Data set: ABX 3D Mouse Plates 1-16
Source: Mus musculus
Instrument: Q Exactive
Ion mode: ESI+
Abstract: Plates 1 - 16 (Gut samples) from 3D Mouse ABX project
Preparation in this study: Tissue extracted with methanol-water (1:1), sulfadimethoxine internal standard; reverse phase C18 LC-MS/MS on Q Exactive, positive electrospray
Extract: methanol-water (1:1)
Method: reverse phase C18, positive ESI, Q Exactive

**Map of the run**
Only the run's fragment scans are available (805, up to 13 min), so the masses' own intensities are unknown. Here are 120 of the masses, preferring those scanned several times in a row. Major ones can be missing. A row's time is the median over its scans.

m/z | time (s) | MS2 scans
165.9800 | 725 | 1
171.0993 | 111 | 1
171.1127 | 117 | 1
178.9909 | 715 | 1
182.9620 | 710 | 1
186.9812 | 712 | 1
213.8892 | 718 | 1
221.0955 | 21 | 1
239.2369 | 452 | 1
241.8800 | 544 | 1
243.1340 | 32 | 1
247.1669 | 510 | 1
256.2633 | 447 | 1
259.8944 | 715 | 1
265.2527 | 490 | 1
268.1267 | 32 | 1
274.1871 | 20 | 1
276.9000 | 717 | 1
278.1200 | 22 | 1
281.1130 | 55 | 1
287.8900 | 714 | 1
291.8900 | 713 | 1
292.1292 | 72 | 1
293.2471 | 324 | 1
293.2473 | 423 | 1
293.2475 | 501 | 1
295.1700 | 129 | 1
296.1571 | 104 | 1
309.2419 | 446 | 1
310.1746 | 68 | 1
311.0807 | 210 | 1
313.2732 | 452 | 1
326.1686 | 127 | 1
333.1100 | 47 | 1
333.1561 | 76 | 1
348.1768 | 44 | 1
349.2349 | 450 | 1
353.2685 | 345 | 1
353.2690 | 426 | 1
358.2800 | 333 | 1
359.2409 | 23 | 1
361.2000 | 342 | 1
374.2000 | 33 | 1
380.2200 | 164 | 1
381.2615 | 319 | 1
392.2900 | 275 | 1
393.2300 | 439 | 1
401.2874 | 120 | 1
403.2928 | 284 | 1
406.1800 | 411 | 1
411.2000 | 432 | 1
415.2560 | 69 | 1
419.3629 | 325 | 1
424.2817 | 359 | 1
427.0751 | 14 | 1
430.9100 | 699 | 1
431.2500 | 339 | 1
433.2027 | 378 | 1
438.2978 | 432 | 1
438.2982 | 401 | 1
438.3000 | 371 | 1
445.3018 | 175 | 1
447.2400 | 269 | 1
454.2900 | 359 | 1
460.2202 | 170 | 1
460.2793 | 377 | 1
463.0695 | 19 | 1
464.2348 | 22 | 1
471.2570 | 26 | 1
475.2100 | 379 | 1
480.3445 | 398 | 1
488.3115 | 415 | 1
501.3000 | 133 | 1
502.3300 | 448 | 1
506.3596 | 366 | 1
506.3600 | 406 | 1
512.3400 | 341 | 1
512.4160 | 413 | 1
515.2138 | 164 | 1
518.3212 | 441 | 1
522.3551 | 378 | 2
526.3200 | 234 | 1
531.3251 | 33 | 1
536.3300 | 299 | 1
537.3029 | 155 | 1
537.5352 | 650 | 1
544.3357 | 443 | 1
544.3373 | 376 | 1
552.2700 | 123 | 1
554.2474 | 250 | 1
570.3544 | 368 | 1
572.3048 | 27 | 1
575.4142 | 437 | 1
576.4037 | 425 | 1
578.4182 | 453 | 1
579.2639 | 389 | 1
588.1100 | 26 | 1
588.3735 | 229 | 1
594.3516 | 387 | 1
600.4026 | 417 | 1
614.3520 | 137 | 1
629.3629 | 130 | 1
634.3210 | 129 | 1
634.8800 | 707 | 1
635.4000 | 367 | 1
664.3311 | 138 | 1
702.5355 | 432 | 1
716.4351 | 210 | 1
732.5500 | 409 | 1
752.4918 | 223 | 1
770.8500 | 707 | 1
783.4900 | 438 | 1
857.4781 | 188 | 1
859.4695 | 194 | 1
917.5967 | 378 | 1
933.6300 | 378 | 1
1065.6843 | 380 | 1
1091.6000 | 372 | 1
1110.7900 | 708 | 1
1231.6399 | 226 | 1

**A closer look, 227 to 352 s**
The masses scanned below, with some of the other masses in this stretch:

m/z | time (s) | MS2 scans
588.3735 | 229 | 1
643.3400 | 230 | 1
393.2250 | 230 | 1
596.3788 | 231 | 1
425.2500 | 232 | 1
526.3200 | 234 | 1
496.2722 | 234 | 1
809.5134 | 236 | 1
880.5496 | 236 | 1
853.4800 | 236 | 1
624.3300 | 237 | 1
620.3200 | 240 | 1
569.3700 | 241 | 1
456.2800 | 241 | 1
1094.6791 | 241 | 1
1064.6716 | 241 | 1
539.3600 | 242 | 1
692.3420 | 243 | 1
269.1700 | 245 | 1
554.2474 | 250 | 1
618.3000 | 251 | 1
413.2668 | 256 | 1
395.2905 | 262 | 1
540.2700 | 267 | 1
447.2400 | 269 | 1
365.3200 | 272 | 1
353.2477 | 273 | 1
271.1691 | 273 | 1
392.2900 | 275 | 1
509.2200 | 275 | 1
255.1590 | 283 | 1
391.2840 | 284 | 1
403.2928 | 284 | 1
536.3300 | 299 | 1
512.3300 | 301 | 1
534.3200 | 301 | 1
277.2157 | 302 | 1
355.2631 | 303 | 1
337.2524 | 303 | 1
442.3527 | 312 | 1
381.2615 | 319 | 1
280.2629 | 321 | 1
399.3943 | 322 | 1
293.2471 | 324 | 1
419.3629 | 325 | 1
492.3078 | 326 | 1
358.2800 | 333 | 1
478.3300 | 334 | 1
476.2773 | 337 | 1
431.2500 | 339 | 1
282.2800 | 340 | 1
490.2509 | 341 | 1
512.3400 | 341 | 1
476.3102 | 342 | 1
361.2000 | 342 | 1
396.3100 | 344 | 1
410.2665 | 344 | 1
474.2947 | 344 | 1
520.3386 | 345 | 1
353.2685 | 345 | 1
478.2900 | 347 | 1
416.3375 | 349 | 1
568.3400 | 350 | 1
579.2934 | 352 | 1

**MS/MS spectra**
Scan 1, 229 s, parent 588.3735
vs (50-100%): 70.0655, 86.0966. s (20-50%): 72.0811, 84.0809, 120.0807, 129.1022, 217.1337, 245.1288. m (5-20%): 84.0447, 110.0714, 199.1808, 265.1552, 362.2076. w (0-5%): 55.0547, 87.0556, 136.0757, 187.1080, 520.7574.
Ion formula probably C31H50N5O6+. A better scan would help confirm this. Confidence 0.72.
Peaks:
- 362.2076 C19H28N3O4+
- 265.1552 C14H21N2O3+
- 245.1288 C14H17N2O2+
- 217.1337 C13H17N2O+
- 199.1808 C11H23N2O+
- 187.1080 C8H15N2O3+
- 136.0757 C8H10NO+
- 129.1022 C6H13N2O+
- 120.0807 C8H10N+
- 110.0714 C5H8N3+
- 86.0966 C5H12N+
- 84.0809 C5H10N+
- 84.0447 C4H6NO+
- 72.0811 C4H10N+
- 70.0655 C4H8N+
- 55.0547 C4H7+

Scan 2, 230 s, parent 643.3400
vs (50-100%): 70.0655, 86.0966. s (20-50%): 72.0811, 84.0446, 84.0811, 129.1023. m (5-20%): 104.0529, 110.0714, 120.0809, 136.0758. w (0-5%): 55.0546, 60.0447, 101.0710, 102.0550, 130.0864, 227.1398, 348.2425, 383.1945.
By mass alone: 136.0758 C8H10NO+, 129.1023 C6H13N2O+, 120.0809 C8H10N+, 110.0714 C5H8N3+, 86.0966 C5H12N+, 84.0811 C5H10N+, 84.0446 C4H6NO+, 72.0811 C4H10N+, 70.0655 C4H8N+. Tentative formulas, best first: C26H51N4O14+, score 0.13. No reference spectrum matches.

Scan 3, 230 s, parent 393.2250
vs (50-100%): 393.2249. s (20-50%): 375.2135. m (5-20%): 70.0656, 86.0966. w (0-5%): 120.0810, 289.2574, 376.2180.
By mass alone: 120.0810 C8H10N+, 86.0966 C5H12N+, 70.0656 C4H8N+. Formula: undetermined. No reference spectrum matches.

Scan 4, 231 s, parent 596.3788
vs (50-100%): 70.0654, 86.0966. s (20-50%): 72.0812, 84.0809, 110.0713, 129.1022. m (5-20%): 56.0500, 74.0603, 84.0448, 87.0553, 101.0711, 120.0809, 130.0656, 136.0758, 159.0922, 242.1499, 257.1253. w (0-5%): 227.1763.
By mass alone: 159.0922 C10H11N2+, 136.0758 C8H10NO+, 130.0656 C9H8N+, 129.1022 C6H13N2O+, 120.0809 C8H10N+, 110.0713 C5H8N3+, 101.0711 C4H9N2O+, 87.0553 C3H7N2O+, 86.0966 C5H12N+, 84.0809 C5H10N+, 84.0448 C4H6NO+, 74.0603 C3H8NO+, 72.0812 C4H10N+, 70.0654 C4H8N+, 56.0500 C3H6N+. Formula: undetermined. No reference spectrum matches.

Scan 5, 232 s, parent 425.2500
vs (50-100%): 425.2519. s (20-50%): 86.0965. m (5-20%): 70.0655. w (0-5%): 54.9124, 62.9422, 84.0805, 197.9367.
By mass alone: 86.0965 C5H12N+, 84.0805 C5H10N+, 70.0655 C4H8N+. Formula: undetermined. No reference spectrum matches.

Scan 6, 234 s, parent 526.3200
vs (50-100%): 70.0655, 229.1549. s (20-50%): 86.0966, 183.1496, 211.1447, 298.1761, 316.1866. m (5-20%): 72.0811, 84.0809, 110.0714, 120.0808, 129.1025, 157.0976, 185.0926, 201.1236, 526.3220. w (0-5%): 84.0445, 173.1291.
By mass alone: 157.0976 C7H13N2O2+, 129.1025 C6H13N2O+, 120.0808 C8H10N+, 110.0714 C5H8N3+, 86.0966 C5H12N+, 84.0809 C5H10N+, 72.0811 C4H10N+, 70.0655 C4H8N+. Formula: undetermined. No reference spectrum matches.

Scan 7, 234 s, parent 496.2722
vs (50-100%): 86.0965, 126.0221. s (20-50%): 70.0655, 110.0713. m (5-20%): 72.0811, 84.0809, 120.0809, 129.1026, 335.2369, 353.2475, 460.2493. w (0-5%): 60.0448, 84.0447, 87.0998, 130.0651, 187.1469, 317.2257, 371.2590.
C26H42NO6S+; most likely C26H41NO6S as [M+H]+. No structure assigned. Confidence 0.83.
Peaks:
- 353.2475 C24H33O2+
- 335.2369 C24H31O+
- 317.2257 C24H29+
- 130.0651 C9H8N+
- 126.0221 C2H8NO3S+
- 120.0809 C8H10N+
- 86.0965 C5H12N+
- 84.0809 C5H10N+
- 72.0811 C4H10N+
- 70.0655 C4H8N+
- 60.0448 C2H6NO+

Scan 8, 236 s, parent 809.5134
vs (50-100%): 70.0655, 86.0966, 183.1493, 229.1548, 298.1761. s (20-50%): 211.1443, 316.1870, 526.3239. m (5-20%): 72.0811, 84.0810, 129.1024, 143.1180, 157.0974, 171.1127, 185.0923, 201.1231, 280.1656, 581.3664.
Tentatively CCC(C)C(NC(=O)C(N)CO)C(=O)NC(C(=O)N1CCCC1C(=O)NCC(=O)NC(CC(C)C)C(=O)N1CCCC1C(=O)NC(CC(C)C)C(=O)O)C(C)CC or a related isomer (C39H68N8O10, [M+H]+). Confidence 0.51.
Peaks:
- 581.3664 C28H49N6O7+
- 526.3239 C25H44N5O7+
- 316.1870 C14H26N3O5+
- 298.1761 C14H24N3O4+
- 280.1656 C14H22N3O3+
- 229.1548 C11H21N2O3+
- 211.1443 C11H19N2O2+
- 201.1231 C9H17N2O3+
- 185.0923 C8H13N2O3+
- 183.1493 C10H19N2O+
- 171.1127 C8H15N2O2+
- 157.0974 C7H13N2O2+
- 143.1180 C7H15N2O+
- 129.1024 C6H13N2O+
- 86.0966 C5H12N+
- 84.0810 C5H10N+
- 72.0811 C4H10N+
- 70.0655 C4H8N+

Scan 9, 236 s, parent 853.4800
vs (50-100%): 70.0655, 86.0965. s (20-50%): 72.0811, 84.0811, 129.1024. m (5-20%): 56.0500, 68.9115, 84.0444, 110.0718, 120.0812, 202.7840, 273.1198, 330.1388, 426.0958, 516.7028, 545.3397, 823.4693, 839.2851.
Appears at about the same time as scan 8, and the two masses fit one molecule, C39H68N8O10, as [M+H]+ there and [M+2Na-H]+ here. From this scan alone: Losses from the precursor: CH2O to 823.4693. By mass alone: 129.1024 C6H13N2O+, 120.0812 C8H10N+, 86.0965 C5H12N+, 84.0811 C5H10N+, 84.0444 C4H6NO+, 72.0811 C4H10N+, 70.0655 C4H8N+, 56.0500 C3H6N+. Formula: undetermined. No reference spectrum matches.

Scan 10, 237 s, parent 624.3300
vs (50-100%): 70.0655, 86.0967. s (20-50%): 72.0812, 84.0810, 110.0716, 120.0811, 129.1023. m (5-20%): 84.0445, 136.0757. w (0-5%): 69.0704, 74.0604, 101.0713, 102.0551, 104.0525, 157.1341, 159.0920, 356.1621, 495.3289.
By mass alone: 136.0757 C8H10NO+, 129.1023 C6H13N2O+, 120.0811 C8H10N+, 110.0716 C5H8N3+, 86.0967 C5H12N+, 84.0810 C5H10N+, 84.0445 C4H6NO+, 72.0812 C4H10N+, 70.0655 C4H8N+. Formula: undetermined. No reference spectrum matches.

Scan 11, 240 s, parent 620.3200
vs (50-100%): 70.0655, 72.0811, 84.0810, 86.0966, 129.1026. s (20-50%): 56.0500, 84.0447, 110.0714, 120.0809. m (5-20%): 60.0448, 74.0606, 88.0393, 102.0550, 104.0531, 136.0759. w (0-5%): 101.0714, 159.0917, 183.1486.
By mass alone: 136.0759 C8H10NO+, 129.1026 C6H13N2O+, 120.0809 C8H10N+, 110.0714 C5H8N3+, 102.0550 C4H8NO2+, 88.0393 C3H6NO2+, 86.0966 C5H12N+, 84.0810 C5H10N+, 84.0447 C4H6NO+, 74.0606 C3H8NO+, 72.0811 C4H10N+, 70.0655 C4H8N+, 60.0448 C2H6NO+, 56.0500 C3H6N+. Formula: undetermined. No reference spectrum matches.

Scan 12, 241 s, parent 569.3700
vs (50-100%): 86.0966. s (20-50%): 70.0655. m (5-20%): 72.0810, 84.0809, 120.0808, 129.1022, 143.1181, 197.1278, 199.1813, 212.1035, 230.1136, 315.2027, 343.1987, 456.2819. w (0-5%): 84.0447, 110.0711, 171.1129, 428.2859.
By mass alone: 143.1181 C7H15N2O+, 129.1022 C6H13N2O+, 120.0808 C8H10N+, 86.0966 C5H12N+, 84.0809 C5H10N+, 72.0810 C4H10N+, 70.0655 C4H8N+. Tentative formulas, best first: C32H49N4O5+, score 0.14. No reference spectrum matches.

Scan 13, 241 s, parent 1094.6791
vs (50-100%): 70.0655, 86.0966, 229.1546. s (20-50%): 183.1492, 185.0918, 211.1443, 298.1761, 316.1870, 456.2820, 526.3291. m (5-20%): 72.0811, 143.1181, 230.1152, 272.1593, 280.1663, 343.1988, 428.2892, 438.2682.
By mass alone: 143.1181 C7H15N2O+, 86.0966 C5H12N+, 72.0811 C4H10N+, 70.0655 C4H8N+. Formula: undetermined. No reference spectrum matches.

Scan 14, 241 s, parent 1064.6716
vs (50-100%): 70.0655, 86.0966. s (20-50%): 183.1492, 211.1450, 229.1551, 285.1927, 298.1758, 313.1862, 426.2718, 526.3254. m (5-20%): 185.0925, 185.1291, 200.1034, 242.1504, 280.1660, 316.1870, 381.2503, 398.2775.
By mass alone: 86.0966 C5H12N+, 70.0655 C4H8N+. Formula: undetermined. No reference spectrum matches.

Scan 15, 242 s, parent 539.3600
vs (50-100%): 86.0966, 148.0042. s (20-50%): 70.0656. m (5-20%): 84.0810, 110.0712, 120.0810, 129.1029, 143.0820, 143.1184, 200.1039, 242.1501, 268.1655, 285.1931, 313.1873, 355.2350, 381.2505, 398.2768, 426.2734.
By mass alone: 143.1184 C7H15N2O+, 143.0820 C6H11N2O2+, 129.1029 C6H13N2O+, 120.0810 C8H10N+, 110.0712 C5H8N3+, 86.0966 C5H12N+, 84.0810 C5H10N+, 70.0656 C4H8N+. Formula: undetermined. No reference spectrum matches.

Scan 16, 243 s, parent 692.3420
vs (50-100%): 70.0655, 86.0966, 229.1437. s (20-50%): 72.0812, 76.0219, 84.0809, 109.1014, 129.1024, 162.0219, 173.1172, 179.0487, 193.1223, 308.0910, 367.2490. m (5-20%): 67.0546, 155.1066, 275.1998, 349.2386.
By mass alone: 173.1172 C9H17O3+, 155.1066 C9H15O2+, 129.1024 C6H13N2O+, 109.1014 C8H13+, 86.0966 C5H12N+, 84.0809 C5H10N+, 72.0812 C4H10N+, 70.0655 C4H8N+, 67.0546 C5H7+. Formula: undetermined. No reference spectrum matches.

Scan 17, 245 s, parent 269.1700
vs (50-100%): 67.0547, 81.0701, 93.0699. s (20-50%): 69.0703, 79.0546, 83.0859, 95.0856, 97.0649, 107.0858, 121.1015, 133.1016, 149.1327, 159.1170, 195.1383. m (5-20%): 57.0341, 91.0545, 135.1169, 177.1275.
By mass alone: 149.1327 C11H17+, 135.1169 C10H15+, 133.1016 C10H13+, 121.1015 C9H13+, 107.0858 C8H11+, 97.0649 C6H9O+, 95.0856 C7H11+, 93.0699 C7H9+, 91.0545 C7H7+, 83.0859 C6H11+, 81.0701 C6H9+, 79.0546 C6H7+, 69.0703 C5H9+, 67.0547 C5H7+, 57.0341 C3H5O+. Formula: undetermined. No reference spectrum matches.

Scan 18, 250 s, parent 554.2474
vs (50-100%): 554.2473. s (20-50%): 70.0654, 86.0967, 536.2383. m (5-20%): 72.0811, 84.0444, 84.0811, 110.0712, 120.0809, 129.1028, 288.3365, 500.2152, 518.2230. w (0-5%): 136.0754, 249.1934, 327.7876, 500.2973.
Losses from the precursor: H2O to 536.2383, 3 H2O to 500.2152. By mass alone: 129.1028 C6H13N2O+, 120.0809 C8H10N+, 110.0712 C5H8N3+, 86.0967 C5H12N+, 84.0811 C5H10N+, 84.0444 C4H6NO+, 72.0811 C4H10N+, 70.0654 C4H8N+. Tentative formulas, best first: C27H37N3NaO8+, score 0.30. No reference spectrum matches.

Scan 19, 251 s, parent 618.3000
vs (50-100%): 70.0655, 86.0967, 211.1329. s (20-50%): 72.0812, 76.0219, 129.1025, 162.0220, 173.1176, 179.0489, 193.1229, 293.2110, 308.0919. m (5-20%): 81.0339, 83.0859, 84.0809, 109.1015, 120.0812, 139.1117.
By mass alone: 173.1176 C9H17O3+, 139.1117 C9H15O+, 129.1025 C6H13N2O+, 120.0812 C8H10N+, 109.1015 C8H13+, 86.0967 C5H12N+, 84.0809 C5H10N+, 83.0859 C6H11+, 81.0339 C5H5O+, 72.0812 C4H10N+, 70.0655 C4H8N+. Formula: undetermined. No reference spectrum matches.

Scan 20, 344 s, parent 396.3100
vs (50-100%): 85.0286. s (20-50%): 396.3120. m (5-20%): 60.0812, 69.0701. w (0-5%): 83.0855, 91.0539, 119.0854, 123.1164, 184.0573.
Composition C23H42NO4+; not identified further. Confidence 1.00.
Peaks:
- 396.3120 precursor
- 85.0286 C4H5O2+
- 69.0701 C5H9+
- 60.0812 C3H10N+

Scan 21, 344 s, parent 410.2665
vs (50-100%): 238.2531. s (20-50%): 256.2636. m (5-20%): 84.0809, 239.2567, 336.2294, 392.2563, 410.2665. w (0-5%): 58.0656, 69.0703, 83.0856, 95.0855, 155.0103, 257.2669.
[M+H]+ of LPE O-14:1, C19H40NO6P. Confidence 0.94.
Peaks:
- 410.2665 precursor
- 392.2563 C19H39NO5P+ (H2O lost)
- 336.2294 C16H35NO4P+ (C3H6O2 lost)
- 256.2636 C16H34NO+
- 238.2531 C16H32N+
- 155.0103 C3H8O5P+
- 84.0809 C5H10N+

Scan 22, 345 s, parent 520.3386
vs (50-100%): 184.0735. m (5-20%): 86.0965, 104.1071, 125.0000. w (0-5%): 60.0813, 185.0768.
[M+H]+ of LPC 18:2, C26H50NO7P (rule-based lipid annotation).
Peaks:
- 184.0735 C5H15NO4P+
- 125.0000 C2H6O4P+
- 104.1071 C5H14NO+
- 86.0965 C5H12N+

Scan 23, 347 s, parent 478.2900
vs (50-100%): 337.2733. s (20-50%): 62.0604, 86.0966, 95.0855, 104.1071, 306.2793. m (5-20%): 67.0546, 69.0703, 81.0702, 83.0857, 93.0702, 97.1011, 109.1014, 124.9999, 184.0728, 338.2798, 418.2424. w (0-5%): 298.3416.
Composition C23H45NO7P+; not identified further. Confidence 1.00.
Peaks:
- 337.2733 C21H37O3+
- 306.2793 C20H36NO+
- 184.0728 C5H15NO4P+
- 124.9999 C2H6O4P+
- 109.1014 C8H13+
- 104.1071 C5H14NO+
- 97.1011 C7H13+
- 95.0855 C7H11+
- 93.0702 C7H9+
- 86.0966 C5H12N+
- 83.0857 C6H11+
- 81.0702 C6H9+
- 69.0703 C5H9+
- 67.0546 C5H7+
- 62.0604 C2H8NO+

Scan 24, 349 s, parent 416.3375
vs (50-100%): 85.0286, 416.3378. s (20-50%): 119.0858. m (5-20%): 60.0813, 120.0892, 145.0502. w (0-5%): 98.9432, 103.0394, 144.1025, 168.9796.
Lipid: CAR 16:0;O (C23H45NO5, [M+H]+).
Peaks:
- 416.3378 precursor
- 145.0502 C6H9O4+
- 119.0858 C9H11+
- 85.0286 C4H5O2+
- 60.0813 C3H10N+

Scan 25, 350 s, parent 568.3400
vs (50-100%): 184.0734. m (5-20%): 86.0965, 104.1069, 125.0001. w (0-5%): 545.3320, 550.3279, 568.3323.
[M+H]+ of LPC 22:6, C30H50NO7P (rule-based lipid annotation).
Peaks:
- 184.0734 C5H15NO4P+
- 125.0001 C2H6O4P+
- 104.1069 C5H14NO+
- 86.0965 C5H12N+

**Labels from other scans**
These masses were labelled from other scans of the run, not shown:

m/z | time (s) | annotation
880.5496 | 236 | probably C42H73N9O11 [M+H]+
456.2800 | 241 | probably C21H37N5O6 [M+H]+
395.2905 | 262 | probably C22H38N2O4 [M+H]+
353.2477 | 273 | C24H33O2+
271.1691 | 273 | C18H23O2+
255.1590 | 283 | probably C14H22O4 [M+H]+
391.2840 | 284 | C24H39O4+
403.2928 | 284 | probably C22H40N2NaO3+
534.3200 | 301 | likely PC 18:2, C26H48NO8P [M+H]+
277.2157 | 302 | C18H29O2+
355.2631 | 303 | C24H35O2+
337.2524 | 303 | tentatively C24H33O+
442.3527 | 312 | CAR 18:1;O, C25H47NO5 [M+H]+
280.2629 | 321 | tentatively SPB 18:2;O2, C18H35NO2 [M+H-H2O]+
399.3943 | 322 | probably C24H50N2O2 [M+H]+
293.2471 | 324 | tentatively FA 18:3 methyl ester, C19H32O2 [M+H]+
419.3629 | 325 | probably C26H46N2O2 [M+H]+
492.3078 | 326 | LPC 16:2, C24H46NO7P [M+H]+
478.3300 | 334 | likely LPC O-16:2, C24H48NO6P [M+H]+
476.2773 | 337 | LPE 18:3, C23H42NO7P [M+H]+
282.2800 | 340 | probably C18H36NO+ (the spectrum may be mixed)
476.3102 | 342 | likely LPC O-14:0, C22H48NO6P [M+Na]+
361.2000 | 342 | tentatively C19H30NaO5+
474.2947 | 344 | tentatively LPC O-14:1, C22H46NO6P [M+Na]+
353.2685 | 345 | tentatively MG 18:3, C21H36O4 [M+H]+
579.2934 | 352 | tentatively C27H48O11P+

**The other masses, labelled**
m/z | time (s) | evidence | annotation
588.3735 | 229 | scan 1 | tentatively C31H50N5O6+
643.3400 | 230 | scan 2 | no label
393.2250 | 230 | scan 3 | no label
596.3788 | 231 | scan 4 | no label
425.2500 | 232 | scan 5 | no label
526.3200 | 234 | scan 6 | no label
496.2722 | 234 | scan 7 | probably C26H41NO6S [M+H]+
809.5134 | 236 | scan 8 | tentatively CCC(C)C(NC(=O)C(N)CO)C(=O)NC(C(=O)N1CCCC1C(=O)NCC(=O)NC(CC(C)C)C(=O)N1CCCC1C(=O)NC(CC(C)C)C(=O)O)C(C)CC or an isomer, C39H68N8O10 [M+H]+
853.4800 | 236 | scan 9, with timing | probably [M+2Na-H]+ of the molecule that gives 809.5134 (C39H68N8O10)
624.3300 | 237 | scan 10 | no label
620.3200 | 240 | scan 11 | no label
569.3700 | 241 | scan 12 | no label
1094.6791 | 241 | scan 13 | no label
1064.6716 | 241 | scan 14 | no label
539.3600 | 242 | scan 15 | no label
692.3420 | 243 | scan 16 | no label
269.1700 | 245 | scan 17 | no label
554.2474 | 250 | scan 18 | no label
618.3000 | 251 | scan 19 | no label
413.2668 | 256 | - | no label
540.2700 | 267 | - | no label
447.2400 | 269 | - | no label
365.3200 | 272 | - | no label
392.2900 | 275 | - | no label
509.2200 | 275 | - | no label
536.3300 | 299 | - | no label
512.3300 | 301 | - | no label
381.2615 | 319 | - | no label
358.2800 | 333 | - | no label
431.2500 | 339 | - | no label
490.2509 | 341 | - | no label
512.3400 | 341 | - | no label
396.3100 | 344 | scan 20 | C23H42NO4+
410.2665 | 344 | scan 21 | LPE O-14:1, C19H40NO6P [M+H]+
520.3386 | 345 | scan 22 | LPC 18:2, C26H50NO7P [M+H]+
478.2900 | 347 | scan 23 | C23H45NO7P+
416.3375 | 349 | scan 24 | CAR 16:0;O, C23H45NO5 [M+H]+
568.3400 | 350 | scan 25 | LPC 22:6, C30H50NO7P [M+H]+

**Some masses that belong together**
- At 236 s, 2 masses probably come from one molecule, tentatively CCC(C)C(NC(=O)C(N)CO)C(=O)NC(C(=O)N1CCCC1C(=O)NCC(=O)NC(CC(C)C)C(=O)N1CCCC1C(=O)NC(CC(C)C)C(=O)O)C(C)CC or an isomer (C39H68N8O10): 809.5134 [M+H]+ and 853.4800 [M+2Na-H]+.